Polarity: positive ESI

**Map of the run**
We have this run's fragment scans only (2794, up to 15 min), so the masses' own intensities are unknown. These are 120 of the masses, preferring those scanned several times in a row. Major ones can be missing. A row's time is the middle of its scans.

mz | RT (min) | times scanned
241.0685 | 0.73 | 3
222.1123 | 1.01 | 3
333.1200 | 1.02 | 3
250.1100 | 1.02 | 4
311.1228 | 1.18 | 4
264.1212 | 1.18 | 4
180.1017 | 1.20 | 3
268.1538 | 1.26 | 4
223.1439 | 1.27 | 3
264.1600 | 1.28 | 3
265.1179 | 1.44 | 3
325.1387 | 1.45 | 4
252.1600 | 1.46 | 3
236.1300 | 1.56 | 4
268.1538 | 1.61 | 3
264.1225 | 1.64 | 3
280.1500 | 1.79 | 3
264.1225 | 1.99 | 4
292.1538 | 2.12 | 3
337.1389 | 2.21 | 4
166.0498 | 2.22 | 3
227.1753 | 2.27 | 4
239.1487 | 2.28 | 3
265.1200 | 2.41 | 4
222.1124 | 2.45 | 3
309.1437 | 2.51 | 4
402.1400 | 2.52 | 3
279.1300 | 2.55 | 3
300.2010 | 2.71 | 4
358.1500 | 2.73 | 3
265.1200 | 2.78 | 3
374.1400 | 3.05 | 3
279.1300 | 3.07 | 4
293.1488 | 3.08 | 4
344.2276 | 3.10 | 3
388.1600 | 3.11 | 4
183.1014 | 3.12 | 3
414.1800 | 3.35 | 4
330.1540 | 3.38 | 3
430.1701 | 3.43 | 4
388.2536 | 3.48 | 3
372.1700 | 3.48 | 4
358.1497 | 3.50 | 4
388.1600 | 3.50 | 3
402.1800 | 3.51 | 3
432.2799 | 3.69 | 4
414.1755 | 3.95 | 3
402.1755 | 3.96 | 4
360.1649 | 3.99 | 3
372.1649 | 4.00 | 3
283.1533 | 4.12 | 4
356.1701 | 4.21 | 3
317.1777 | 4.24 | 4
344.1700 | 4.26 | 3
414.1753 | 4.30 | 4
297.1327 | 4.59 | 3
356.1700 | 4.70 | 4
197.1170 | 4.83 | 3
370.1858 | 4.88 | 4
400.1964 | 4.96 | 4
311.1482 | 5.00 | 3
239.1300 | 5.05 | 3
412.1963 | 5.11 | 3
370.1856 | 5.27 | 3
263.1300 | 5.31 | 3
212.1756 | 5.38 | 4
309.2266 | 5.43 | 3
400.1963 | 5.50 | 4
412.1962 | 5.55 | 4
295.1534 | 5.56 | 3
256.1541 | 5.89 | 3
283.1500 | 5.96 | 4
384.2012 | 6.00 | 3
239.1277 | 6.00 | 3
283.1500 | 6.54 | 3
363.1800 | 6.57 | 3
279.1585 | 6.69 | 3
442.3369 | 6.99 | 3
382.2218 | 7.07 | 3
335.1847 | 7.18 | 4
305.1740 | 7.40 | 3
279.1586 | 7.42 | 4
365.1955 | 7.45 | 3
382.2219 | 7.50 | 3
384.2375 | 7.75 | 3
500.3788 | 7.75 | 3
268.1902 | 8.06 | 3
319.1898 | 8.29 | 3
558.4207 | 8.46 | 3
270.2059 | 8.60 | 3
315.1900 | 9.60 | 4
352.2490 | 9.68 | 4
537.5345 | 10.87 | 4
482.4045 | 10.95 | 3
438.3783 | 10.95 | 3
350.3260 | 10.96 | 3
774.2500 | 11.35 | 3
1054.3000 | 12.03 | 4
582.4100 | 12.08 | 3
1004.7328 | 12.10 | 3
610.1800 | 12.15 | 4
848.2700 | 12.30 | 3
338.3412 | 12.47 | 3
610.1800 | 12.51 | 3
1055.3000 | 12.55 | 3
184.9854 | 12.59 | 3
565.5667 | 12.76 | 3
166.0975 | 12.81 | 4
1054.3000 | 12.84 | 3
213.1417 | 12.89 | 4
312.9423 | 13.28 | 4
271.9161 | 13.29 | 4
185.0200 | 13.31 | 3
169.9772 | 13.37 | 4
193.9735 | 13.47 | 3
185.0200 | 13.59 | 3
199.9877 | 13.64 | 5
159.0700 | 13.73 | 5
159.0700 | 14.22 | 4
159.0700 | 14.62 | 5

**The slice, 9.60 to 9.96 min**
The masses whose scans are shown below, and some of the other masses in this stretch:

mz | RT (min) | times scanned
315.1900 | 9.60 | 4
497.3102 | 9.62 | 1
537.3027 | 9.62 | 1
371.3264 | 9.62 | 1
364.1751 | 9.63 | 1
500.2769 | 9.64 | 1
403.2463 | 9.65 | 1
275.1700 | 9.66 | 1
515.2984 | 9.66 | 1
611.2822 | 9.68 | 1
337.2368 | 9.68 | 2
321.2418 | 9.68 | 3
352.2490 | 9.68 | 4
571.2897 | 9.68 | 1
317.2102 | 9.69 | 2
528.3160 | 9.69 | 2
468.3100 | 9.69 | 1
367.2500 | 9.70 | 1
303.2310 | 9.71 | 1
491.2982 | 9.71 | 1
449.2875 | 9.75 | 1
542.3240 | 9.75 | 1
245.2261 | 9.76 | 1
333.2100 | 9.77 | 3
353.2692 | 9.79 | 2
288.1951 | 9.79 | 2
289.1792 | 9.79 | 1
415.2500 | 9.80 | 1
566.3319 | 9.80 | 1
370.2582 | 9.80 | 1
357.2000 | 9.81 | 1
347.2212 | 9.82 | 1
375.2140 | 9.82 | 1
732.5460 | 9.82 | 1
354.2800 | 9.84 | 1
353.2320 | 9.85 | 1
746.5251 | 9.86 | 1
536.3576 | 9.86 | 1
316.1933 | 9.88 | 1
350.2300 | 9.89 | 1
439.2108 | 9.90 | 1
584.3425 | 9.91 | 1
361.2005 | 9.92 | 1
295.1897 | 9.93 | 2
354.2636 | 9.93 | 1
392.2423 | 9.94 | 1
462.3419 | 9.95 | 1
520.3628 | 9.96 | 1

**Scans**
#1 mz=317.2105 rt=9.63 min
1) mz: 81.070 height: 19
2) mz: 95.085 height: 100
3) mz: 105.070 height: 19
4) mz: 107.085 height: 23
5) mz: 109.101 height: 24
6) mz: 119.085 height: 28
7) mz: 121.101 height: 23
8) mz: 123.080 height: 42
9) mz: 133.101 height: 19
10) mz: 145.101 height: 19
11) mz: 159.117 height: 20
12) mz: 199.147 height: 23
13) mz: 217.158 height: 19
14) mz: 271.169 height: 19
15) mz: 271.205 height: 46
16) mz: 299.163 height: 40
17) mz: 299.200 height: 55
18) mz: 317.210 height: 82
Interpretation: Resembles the [M+H-H2O]+ spectrum of 7-hydroxy-10-(hydroxymethyl)-4,8,11,15-tetramethylbicyclo[11.2.0]pentadeca-4,8,14-trien-6-one (CC1=CC(=O)C(O)C(C)=CC(CO)C(C)CC2C=C(C)C2CC1, m/z 301.2162); the precursor differs by +O. That gives C20H29O3+. The scaffold is a hypothesis.
Peak assignments:
  81.070 = C6H9+
  95.085 = C7H11+
  105.070 = C8H9+
  107.085 = C8H11+
  109.101 = C8H13+
  119.085 = C9H11+
  199.147 = C15H19+
  217.158 = C15H21O+
  271.205 = C19H27O+ loss of CH2O2
  299.200 = C20H27O2+ loss of H2O
  317.210 = precursor

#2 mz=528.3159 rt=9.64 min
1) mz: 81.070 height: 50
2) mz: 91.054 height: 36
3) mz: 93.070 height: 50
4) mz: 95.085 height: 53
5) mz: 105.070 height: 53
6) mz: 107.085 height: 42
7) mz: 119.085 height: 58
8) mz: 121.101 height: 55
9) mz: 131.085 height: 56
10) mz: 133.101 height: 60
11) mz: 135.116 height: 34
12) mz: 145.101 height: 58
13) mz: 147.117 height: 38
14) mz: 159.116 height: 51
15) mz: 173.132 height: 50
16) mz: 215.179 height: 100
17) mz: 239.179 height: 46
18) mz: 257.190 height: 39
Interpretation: Ion formula probably C27H46NO9+.
Peak assignments:
  81.070 = C6H9+
  91.054 = C7H7+
  93.070 = C7H9+
  95.085 = C7H11+
  105.070 = C8H9+
  107.085 = C8H11+
  119.085 = C9H11+
  131.085 = C10H11+
  135.116 = C10H15+
  147.117 = C11H15+
  173.132 = C13H17+
  215.179 = C16H23+
  239.179 = C18H23+
  257.190 = C18H25O+

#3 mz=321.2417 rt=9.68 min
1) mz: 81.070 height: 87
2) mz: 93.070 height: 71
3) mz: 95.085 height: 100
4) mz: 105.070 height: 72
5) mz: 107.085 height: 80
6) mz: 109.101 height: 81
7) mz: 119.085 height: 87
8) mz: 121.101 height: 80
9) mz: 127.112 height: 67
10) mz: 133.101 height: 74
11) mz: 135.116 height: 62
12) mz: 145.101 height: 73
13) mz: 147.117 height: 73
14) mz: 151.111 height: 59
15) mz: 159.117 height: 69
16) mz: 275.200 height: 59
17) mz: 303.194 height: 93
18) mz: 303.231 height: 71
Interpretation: Likely formula C20H32O3 ([M+H]+, ion C20H33O3+).
Peak assignments:
  81.070 = C6H9+
  93.070 = C7H9+
  95.085 = C7H11+
  105.070 = C8H9+
  107.085 = C8H11+
  109.101 = C8H13+
  119.085 = C9H11+
  127.112 = C8H15O+
  135.116 = C10H15+
  147.117 = C11H15+
  151.111 = C10H15O+
  275.200 = C18H27O2+ loss of C2H6O
  303.231 = C20H31O2+ loss of H2O

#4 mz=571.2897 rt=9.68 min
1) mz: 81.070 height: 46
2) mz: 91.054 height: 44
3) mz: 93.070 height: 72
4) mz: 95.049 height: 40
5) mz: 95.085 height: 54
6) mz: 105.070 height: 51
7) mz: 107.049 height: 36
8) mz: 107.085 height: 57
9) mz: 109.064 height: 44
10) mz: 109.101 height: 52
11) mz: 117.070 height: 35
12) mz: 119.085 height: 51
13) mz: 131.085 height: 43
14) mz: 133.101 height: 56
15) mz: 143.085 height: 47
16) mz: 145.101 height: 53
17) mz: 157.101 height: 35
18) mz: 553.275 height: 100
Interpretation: Ion formula C32H43O9+; adduct and structure open. This scan alone may not settle the call.
Peak assignments:
  81.070 = C6H9+
  91.054 = C7H7+
  93.070 = C7H9+
  95.049 = C6H7O+
  95.085 = C7H11+
  105.070 = C8H9+
  107.049 = C7H7O+
  107.085 = C8H11+
  109.064 = C7H9O+
  109.101 = C8H13+
  117.070 = C9H9+
  119.085 = C9H11+
  131.085 = C10H11+
  143.085 = C11H11+
  157.101 = C12H13+

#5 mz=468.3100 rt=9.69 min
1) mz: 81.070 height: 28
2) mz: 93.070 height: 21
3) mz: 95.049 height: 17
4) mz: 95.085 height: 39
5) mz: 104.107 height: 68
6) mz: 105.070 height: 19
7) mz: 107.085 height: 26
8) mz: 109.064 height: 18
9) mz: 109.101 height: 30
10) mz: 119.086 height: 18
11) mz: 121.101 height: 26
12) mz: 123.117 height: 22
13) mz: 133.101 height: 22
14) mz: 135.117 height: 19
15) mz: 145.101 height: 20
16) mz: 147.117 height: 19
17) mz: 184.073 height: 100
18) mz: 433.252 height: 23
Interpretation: Ranked ion formulas (unconfirmed): C29H42NO4+, score 0.83. If right, neutral C29H41NO4, [M+H]+. If C29H42NO4+: peaks explained: 147.117 C11H15+, 135.117 C10H15+, 123.117 C9H15+, 119.086 C9H11+, 109.101 C8H13+, 109.064 C7H9O+, 107.085 C8H11+, 105.070 C8H9+, 104.107 C5H14NO+, 95.085 C7H11+, 95.049 C6H7O+, 93.070 C7H9+, 81.070 C6H9+.

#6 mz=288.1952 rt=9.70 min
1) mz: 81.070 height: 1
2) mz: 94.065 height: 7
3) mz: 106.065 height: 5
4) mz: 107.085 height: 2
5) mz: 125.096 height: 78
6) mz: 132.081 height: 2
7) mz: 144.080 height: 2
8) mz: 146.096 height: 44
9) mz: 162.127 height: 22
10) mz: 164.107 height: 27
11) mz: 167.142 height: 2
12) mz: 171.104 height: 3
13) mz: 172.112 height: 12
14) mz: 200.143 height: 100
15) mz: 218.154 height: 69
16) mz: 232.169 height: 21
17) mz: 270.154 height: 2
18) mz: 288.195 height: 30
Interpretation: Ion formula C18H26NO2+; adduct and structure open.
Peak assignments:
  94.065 = C6H8N+
  106.065 = C7H8N+
  125.096 = C8H13O+
  146.096 = C10H12N+
  162.127 = C11H16N+
  164.107 = C10H14NO+
  172.112 = C12H14N+
  200.143 = C14H18N+ loss of C4H8O2
  218.154 = C14H20NO+ loss of C4H6O
  232.169 = C15H22NO+ loss of C3H4O
  288.195 = precursor

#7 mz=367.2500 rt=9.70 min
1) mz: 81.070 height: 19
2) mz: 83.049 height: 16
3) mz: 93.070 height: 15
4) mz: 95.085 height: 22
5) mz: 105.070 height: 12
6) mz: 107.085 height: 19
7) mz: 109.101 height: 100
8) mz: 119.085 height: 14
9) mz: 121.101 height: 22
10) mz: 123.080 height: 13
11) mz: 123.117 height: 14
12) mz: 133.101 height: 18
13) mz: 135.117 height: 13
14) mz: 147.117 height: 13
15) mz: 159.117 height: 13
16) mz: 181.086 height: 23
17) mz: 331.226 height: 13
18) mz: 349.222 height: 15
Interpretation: Small ions: 147.117 C11H15+, 135.117 C10H15+, 123.117 C9H15+, 119.085 C9H11+, 109.101 C8H13+, 107.085 C8H11+, 105.070 C8H9+, 95.085 C7H11+, 93.070 C7H9+, 83.049 C5H7O+, 81.070 C6H9+. Ranked ion formulas (unconfirmed): C18H39O5S+, score 0.28.

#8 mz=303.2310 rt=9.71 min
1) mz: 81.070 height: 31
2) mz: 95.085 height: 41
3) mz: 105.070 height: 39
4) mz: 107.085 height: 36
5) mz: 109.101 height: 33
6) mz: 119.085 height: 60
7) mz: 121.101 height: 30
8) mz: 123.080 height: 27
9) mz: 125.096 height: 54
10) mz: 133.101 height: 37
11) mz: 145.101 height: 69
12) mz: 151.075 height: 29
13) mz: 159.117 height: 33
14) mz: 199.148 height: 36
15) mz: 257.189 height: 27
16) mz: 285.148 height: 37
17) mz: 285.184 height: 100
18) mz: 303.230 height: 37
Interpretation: Ion formula C20H31O2+; adduct and structure open.
Peak assignments:
  81.070 = C6H9+
  95.085 = C7H11+
  105.070 = C8H9+
  107.085 = C8H11+
  109.101 = C8H13+
  119.085 = C9H11+
  125.096 = C8H13O+
  151.075 = C9H11O2+
  199.148 = C15H19+
  257.189 = C18H25O+ loss of C2H6O
  303.230 = precursor

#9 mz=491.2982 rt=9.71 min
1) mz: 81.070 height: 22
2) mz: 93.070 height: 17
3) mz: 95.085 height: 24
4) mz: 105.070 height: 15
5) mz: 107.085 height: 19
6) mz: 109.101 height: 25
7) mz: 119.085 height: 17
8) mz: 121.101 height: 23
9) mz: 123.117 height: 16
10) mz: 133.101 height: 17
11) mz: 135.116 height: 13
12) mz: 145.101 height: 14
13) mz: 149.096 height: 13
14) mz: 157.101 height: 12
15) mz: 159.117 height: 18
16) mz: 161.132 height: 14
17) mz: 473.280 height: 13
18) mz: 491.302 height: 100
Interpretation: Likely formula C28H42O7 ([M+H]+, ion C28H43O7+).
Structure candidates for C28H42O7 [M+H]+, most likely first:
  Hemibrevetoxin B, C=CC=CCCC1OC2CCC3(C)OC4C(O)CC(CC(=C)C=O)OC4CC3OC2CCC1(C)O 0.20
  none of these 0.80
Peak assignments:
  81.070 = C6H9+
  93.070 = C7H9+
  95.085 = C7H11+
  105.070 = C8H9+
  107.085 = C8H11+
  109.101 = C8H13+
  119.085 = C9H11+
  123.117 = C9H15+
  135.116 = C10H15+
  149.096 = C10H13O+
  157.101 = C12H13+
  161.132 = C12H17+
  491.302 = precursor

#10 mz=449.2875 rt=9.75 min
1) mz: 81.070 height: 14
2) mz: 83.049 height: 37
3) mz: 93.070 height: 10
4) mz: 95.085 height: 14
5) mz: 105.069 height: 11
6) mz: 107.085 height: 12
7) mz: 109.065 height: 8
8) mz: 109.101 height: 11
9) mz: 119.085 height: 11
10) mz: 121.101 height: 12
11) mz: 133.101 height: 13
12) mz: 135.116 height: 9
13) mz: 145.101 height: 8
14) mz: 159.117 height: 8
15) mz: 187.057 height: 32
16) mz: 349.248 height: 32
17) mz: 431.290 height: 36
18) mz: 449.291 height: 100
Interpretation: Small ions: 135.116 C10H15+, 119.085 C9H11+, 109.101 C8H13+, 109.065 C7H9O+, 107.085 C8H11+, 105.069 C8H9+, 95.085 C7H11+, 93.070 C7H9+, 83.049 C5H7O+, 81.070 C6H9+.

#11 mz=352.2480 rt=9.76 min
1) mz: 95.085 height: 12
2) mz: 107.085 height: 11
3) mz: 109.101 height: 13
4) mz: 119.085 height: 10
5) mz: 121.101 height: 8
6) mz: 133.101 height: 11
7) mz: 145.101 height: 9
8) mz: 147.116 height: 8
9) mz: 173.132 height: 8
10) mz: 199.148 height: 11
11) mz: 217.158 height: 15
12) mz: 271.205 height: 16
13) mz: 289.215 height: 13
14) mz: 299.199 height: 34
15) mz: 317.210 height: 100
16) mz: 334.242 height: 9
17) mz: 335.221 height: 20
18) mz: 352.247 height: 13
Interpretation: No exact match. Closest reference: Isolactarorufin, CC1(C)CC2C(C1)C(C)(O)C13CC1(COC3=O)C2O ([M+NH4]+ 284.1856), shifted by +68.0626 (+C5H8). Ion C20H34NO4+, neutral C20H30O4. The link is tentative.
Peak assignments:
  95.085 = C7H11+
  107.085 = C8H11+
  119.085 = C9H11+
  147.116 = C11H15+
  173.132 = C13H17+
  271.205 = C19H27O+
  289.215 = C19H29O2+ loss of CH5NO2
  299.199 = C20H27O2+ loss of 2 H2O + NH3
  317.210 = C20H29O3+ loss of H2O + NH3
  335.221 = C20H31O4+ loss of NH3
  352.247 = precursor

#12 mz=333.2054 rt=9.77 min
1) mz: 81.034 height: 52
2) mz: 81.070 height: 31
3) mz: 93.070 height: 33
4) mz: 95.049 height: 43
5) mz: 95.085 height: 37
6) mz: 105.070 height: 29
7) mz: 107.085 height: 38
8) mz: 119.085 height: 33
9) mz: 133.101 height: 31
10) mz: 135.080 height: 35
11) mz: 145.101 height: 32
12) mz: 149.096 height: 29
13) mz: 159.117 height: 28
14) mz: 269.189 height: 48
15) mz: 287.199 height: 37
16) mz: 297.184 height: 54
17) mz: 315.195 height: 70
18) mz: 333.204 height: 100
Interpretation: Ion formula C20H29O4+; adduct and structure open.
Peak assignments:
  81.034 = C5H5O+
  81.070 = C6H9+
  93.070 = C7H9+
  95.049 = C6H7O+
  95.085 = C7H11+
  105.070 = C8H9+
  107.085 = C8H11+
  119.085 = C9H11+
  149.096 = C10H13O+
  269.189 = C19H25O+ loss of CH2O2 + H2O
  287.199 = C19H27O2+ loss of CH2O2
  297.184 = C20H25O2+ loss of 2 H2O
  315.195 = C20H27O3+ loss of H2O
  333.204 = precursor

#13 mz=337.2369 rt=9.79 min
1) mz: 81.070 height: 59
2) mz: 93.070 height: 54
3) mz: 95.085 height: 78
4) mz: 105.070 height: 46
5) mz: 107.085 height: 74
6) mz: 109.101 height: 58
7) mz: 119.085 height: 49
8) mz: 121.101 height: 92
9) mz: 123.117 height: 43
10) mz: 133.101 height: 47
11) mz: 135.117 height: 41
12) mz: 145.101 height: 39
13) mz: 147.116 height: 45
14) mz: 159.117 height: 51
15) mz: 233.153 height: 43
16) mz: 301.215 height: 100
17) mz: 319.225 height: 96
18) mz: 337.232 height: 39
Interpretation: Ion formula C20H33O4+; adduct and structure open.
Peak assignments:
  81.070 = C6H9+
  93.070 = C7H9+
  95.085 = C7H11+
  105.070 = C8H9+
  107.085 = C8H11+
  109.101 = C8H13+
  119.085 = C9H11+
  123.117 = C9H15+
  135.117 = C10H15+
  147.116 = C11H15+
  233.153 = C15H21O2+
  301.215 = C20H29O2+ loss of 2 H2O

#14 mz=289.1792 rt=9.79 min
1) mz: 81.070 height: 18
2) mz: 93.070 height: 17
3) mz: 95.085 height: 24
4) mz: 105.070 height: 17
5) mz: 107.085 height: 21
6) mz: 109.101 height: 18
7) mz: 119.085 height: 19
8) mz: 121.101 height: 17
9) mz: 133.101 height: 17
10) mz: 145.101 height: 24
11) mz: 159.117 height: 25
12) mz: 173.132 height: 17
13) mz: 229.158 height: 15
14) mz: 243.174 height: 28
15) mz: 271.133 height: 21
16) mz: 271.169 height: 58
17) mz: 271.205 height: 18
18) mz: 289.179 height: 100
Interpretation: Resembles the [M+H]+ spectrum of 3,8,12,16-tetramethyl-7,18-dioxatricyclo[13.3.0.06,8]octadeca-2,11,15-trien-17-one (CC1=CCCC2(C)OC2CCC(C)=CC2OC(=O)C(C)=C2CC1, m/z 317.2111); the precursor differs by -C2H4. Ion C18H25O3+, neutral C18H24O3. Treat the relationship as a lead only.
Peak assignments:
  81.070 = C6H9+
  93.070 = C7H9+
  95.085 = C7H11+
  105.070 = C8H9+
  107.085 = C8H11+
  109.101 = C8H13+
  119.085 = C9H11+
  173.132 = C13H17+
  229.158 = C16H21O+ loss of C2H4O2
  243.174 = C17H23O+ loss of CH2O2
  271.169 = C18H23O2+ loss of H2O
  289.179 = precursor

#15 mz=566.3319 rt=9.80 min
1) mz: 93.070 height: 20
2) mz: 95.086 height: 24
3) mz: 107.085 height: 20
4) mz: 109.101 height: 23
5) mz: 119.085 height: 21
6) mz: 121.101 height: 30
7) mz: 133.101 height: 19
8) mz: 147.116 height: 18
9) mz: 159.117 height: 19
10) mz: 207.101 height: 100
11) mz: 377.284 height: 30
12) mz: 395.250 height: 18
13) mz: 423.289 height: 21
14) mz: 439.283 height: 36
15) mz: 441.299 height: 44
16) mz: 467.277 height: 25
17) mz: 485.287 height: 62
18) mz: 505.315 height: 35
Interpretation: Likely formula C30H44O9 ([M+NH4]+, ion C30H48NO9+).
Peak assignments:
  93.070 = C7H9+
  95.086 = C7H11+
  107.085 = C8H11+
  109.101 = C8H13+
  119.085 = C9H11+
  147.116 = C11H15+
  207.101 = C12H15O3+
  377.284 = C27H37O+
  423.289 = C28H39O3+
  439.283 = C28H39O4+
  441.299 = C28H41O4+
  467.277 = C29H39O5+
  505.315 = C29H45O7+ loss of CH3NO2

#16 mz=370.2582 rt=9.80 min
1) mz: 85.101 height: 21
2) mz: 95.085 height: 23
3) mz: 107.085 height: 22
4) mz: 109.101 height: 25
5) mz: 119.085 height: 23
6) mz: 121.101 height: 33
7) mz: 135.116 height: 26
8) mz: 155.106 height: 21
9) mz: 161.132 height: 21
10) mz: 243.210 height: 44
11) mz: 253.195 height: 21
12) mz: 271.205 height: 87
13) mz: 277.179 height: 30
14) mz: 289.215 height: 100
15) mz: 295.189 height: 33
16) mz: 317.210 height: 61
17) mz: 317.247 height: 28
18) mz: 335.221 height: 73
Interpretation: Ion formula C20H36NO5+; adduct and structure open.
Peak assignments:
  85.101 = C6H13+
  95.085 = C7H11+
  107.085 = C8H11+
  109.101 = C8H13+
  119.085 = C9H11+
  135.116 = C10H15+
  155.106 = C9H15O2+
  161.132 = C12H17+
  243.210 = C18H27+
  253.195 = C19H25+
  271.205 = C19H27O+
  277.179 = C17H25O3+
  289.215 = C19H29O2+
  295.189 = C17H27O4+ loss of C3H9NO
  317.210 = C20H29O3+ loss of 2 H2O + NH3
  335.221 = C20H31O4+ loss of H2O + NH3

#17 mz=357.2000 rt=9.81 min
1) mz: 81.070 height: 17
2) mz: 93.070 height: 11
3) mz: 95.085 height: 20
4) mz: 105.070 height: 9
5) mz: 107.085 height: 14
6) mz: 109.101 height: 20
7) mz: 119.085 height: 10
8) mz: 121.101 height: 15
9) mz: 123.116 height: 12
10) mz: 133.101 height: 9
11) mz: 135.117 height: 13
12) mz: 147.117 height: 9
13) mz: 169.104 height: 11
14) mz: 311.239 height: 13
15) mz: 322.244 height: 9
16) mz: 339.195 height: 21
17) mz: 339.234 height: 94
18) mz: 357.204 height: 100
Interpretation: Small ions: 147.117 C11H15+, 135.117 C10H15+, 123.116 C9H15+, 119.085 C9H11+, 109.101 C8H13+, 107.085 C8H11+, 105.070 C8H9+, 95.085 C7H11+, 93.070 C7H9+, 81.070 C6H9+.

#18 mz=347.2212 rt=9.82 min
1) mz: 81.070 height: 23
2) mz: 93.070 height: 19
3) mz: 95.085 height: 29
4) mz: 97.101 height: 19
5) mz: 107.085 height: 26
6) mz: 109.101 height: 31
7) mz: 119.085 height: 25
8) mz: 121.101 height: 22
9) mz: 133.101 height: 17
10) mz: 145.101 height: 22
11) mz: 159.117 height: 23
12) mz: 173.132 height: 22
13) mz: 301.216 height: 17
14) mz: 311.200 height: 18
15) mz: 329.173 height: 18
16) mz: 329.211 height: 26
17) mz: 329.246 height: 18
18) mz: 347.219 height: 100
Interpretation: Ion formula C21H31O4+; adduct and structure open.
Structure candidates for C21H32O5 [M+H-H2O]+, most likely first:
  Tetrahydrocortisone, CC12CCC(O)CC1CCC1C2C(=O)CC2(C)C1CCC2(O)C(=O)CO 0.12
  none of these 0.88
Peak assignments:
  81.070 = C6H9+
  93.070 = C7H9+
  95.085 = C7H11+
  97.101 = C7H13+
  107.085 = C8H11+
  109.101 = C8H13+
  119.085 = C9H11+
  173.132 = C13H17+
  301.216 = C20H29O2+ loss of CH2O2
  311.200 = C21H27O2+ loss of 2 H2O
  329.211 = C21H29O3+ loss of H2O
  347.219 = precursor

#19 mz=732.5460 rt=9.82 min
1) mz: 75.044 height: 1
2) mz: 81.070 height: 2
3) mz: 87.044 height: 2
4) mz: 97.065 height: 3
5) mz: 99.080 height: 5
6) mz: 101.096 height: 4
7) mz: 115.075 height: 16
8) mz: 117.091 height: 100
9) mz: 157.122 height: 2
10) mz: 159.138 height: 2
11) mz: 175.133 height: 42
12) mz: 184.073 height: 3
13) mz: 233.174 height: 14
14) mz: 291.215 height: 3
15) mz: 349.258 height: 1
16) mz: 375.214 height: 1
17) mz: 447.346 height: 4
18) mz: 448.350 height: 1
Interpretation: Likely PPG (12), CC(O)COC(C)COC(C)COC(C)COC(C)COC(C)COC(C)COC(C)COC(C)COC(C)COC(C)COC(C)CO (C36H74O13, [M+NH4]+).
Structure candidates for C36H74O13 [M+NH4]+, most likely first:
  PPG (12), CC(O)COC(C)COC(C)COC(C)COC(C)COC(C)COC(C)COC(C)COC(C)COC(C)COC(C)COC(C)CO 0.89
  none of these 0.11
Peak assignments:
  99.080 = C6H11O+
  101.096 = C6H13O+
  115.075 = C6H11O2+
  117.091 = C6H13O2+
  175.133 = C9H19O3+
  233.174 = C12H25O4+

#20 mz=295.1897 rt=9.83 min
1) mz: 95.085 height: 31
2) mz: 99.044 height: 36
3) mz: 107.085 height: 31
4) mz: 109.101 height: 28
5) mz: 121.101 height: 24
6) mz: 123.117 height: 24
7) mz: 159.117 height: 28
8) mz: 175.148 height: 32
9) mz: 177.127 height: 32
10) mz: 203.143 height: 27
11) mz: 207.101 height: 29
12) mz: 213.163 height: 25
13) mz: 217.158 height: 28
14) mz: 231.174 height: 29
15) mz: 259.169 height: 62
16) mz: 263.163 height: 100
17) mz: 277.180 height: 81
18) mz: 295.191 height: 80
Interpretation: Likely formula C17H26O4 ([M+H]+, ion C17H27O4+).
Peak assignments:
  95.085 = C7H11+
  99.044 = C5H7O2+
  107.085 = C8H11+
  109.101 = C8H13+
  123.117 = C9H15+
  175.148 = C13H19+
  177.127 = C12H17O+
  203.143 = C14H19O+ loss of C3H8O3
  207.101 = C12H15O3+ loss of C5H12O
  213.163 = C16H21+
  217.158 = C15H21O+ loss of C2H6O3
  231.174 = C16H23O+ loss of CH2O2 + H2O
  259.169 = C17H23O2+ loss of 2 H2O
  263.163 = C16H23O3+ loss of CH4O
  295.191 = precursor

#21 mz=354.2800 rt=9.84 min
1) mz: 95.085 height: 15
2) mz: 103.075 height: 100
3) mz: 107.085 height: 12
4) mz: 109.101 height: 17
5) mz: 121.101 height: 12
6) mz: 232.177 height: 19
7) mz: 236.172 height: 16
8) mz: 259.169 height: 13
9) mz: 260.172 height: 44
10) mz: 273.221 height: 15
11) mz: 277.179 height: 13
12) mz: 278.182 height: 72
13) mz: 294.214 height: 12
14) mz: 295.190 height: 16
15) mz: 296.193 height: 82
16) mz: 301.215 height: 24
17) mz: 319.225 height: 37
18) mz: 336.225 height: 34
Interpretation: Ion formula probably C24H36NO+. May be an in-source fragment. Some main peaks are unassigned, so the spectrum may be mixed.

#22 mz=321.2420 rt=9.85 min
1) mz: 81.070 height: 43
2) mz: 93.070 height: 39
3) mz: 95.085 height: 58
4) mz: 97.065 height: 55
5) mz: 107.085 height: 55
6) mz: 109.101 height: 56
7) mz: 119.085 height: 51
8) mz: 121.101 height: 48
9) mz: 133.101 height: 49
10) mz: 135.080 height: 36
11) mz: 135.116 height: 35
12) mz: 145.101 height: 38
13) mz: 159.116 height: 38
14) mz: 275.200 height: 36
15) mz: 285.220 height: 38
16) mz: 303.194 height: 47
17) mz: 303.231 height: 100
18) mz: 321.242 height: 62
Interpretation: Likely formula C20H32O3 ([M+H]+, ion C20H33O3+).
Peak assignments:
  81.070 = C6H9+
  93.070 = C7H9+
  95.085 = C7H11+
  97.065 = C6H9O+
  107.085 = C8H11+
  109.101 = C8H13+
  119.085 = C9H11+
  135.116 = C10H15+
  275.200 = C18H27O2+ loss of C2H6O
  285.220 = C20H29O+ loss of 2 H2O
  303.231 = C20H31O2+ loss of H2O
  321.242 = precursor

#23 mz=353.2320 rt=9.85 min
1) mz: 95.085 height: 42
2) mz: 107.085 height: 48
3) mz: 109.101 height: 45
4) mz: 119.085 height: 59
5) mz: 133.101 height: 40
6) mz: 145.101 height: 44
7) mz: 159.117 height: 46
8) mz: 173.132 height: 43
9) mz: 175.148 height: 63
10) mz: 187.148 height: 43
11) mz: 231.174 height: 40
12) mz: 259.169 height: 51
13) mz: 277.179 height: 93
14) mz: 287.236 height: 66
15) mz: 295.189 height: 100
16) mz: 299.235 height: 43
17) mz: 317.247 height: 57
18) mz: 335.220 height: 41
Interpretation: Ion formula C20H33O5+; adduct and structure open.
Peak assignments:
  95.085 = C7H11+
  107.085 = C8H11+
  109.101 = C8H13+
  119.085 = C9H11+
  173.132 = C13H17+
  175.148 = C13H19+
  187.148 = C14H19+
  231.174 = C16H23O+
  259.169 = C17H23O2+
  277.179 = C17H25O3+ loss of C3H8O2
  295.189 = C17H27O4+ loss of C3H6O

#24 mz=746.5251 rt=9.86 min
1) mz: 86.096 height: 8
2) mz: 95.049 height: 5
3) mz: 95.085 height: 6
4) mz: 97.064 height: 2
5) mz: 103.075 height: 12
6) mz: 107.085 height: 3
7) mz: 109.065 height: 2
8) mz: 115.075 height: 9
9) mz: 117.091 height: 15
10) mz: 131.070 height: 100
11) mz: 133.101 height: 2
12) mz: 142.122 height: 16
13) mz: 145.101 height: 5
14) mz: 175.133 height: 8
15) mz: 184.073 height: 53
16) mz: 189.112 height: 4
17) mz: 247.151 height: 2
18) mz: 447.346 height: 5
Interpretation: Small ions: 142.122 C8H16NO+, 131.070 C6H11O3+, 117.091 C6H13O2+, 115.075 C6H11O2+, 103.075 C5H11O2+, 95.085 C7H11+, 86.096 C5H12N+.

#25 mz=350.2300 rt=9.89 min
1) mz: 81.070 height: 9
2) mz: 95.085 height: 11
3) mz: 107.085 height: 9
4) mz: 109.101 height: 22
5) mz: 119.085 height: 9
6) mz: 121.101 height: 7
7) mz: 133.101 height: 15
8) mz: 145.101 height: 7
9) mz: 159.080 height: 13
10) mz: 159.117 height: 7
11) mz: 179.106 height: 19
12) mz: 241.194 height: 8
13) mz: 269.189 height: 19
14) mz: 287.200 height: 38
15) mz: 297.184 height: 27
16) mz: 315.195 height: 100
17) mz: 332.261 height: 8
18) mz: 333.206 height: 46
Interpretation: Small ions: 119.085 C9H11+, 109.101 C8H13+, 107.085 C8H11+, 95.085 C7H11+, 81.070 C6H9+.

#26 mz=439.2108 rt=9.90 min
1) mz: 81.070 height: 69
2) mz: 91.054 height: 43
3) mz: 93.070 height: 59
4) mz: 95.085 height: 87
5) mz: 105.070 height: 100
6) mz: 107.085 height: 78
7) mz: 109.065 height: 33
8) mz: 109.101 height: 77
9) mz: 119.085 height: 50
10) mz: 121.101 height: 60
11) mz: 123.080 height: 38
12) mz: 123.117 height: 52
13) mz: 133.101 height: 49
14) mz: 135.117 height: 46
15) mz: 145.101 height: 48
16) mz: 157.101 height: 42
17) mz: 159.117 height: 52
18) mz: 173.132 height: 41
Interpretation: Ion formula C26H31O6+; adduct and structure open.
Peak assignments:
  81.070 = C6H9+
  91.054 = C7H7+
  93.070 = C7H9+
  95.085 = C7H11+
  105.070 = C8H9+
  107.085 = C8H11+
  109.065 = C7H9O+
  109.101 = C8H13+
  119.085 = C9H11+
  123.117 = C9H15+
  135.117 = C10H15+
  157.101 = C12H13+
  173.132 = C13H17+

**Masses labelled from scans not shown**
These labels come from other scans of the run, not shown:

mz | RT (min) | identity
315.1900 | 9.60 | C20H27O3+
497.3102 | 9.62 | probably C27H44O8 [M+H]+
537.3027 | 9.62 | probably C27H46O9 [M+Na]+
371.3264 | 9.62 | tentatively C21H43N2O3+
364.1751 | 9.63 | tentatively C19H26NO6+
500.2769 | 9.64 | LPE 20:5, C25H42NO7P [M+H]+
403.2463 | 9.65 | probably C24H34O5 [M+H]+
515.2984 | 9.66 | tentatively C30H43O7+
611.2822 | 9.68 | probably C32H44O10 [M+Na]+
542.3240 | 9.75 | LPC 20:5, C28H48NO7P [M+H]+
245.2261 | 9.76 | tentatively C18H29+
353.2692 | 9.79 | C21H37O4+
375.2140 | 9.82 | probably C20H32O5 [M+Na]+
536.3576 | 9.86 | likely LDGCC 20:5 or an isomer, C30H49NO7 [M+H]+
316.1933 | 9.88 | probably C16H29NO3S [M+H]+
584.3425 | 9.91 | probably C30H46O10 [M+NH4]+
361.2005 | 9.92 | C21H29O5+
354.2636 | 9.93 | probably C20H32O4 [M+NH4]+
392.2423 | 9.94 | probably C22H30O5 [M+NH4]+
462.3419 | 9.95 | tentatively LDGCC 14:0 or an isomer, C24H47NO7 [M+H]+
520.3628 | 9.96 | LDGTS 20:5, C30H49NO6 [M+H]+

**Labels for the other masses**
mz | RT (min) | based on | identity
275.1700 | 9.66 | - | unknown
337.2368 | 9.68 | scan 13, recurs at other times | C20H33O4+ (perhaps background, or a peak's tail)
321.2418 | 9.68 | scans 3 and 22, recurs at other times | probably C20H32O3 [M+H]+ (perhaps background, or a peak's tail)
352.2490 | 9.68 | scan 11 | probably C20H30O4 [M+NH4]+
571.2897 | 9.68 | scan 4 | probably C32H43O9+
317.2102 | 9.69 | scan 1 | C20H29O3+
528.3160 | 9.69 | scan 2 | tentatively C27H46NO9+
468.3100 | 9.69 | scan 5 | unknown
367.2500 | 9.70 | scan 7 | unknown
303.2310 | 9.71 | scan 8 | C20H31O2+
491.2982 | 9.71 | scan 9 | probably C28H42O7 [M+H]+
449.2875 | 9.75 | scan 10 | unknown
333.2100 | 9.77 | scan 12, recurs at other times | C20H29O4+ (perhaps background, or a peak's tail)
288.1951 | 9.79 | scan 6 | C18H26NO2+
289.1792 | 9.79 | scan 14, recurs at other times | probably C18H24O3 [M+H]+ (perhaps background, or a peak's tail)
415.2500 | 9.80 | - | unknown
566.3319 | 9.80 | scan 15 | probably C30H44O9 [M+NH4]+
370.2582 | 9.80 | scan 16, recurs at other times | C20H36NO5+ (perhaps background, or a peak's tail)
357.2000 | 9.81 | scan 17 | unknown
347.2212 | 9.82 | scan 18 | C21H31O4+
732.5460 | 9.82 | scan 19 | likely PPG (12), C36H74O13 [M+NH4]+, usually a lab contaminant
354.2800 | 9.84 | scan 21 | tentatively C24H36NO+ (the spectrum may be mixed)
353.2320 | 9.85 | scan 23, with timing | probably [M+H]+ of the molecule that gives 375.2140 (C20H32O5)
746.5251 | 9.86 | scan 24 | unknown
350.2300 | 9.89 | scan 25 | unknown
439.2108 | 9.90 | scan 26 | C26H31O6+
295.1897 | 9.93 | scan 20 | probably C17H26O4 [M+H]+

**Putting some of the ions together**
- At 9.82 min, 2 masses probably come from one molecule, C20H32O5: 375.2140 [M+Na]+ and 353.2320 [M+H]+.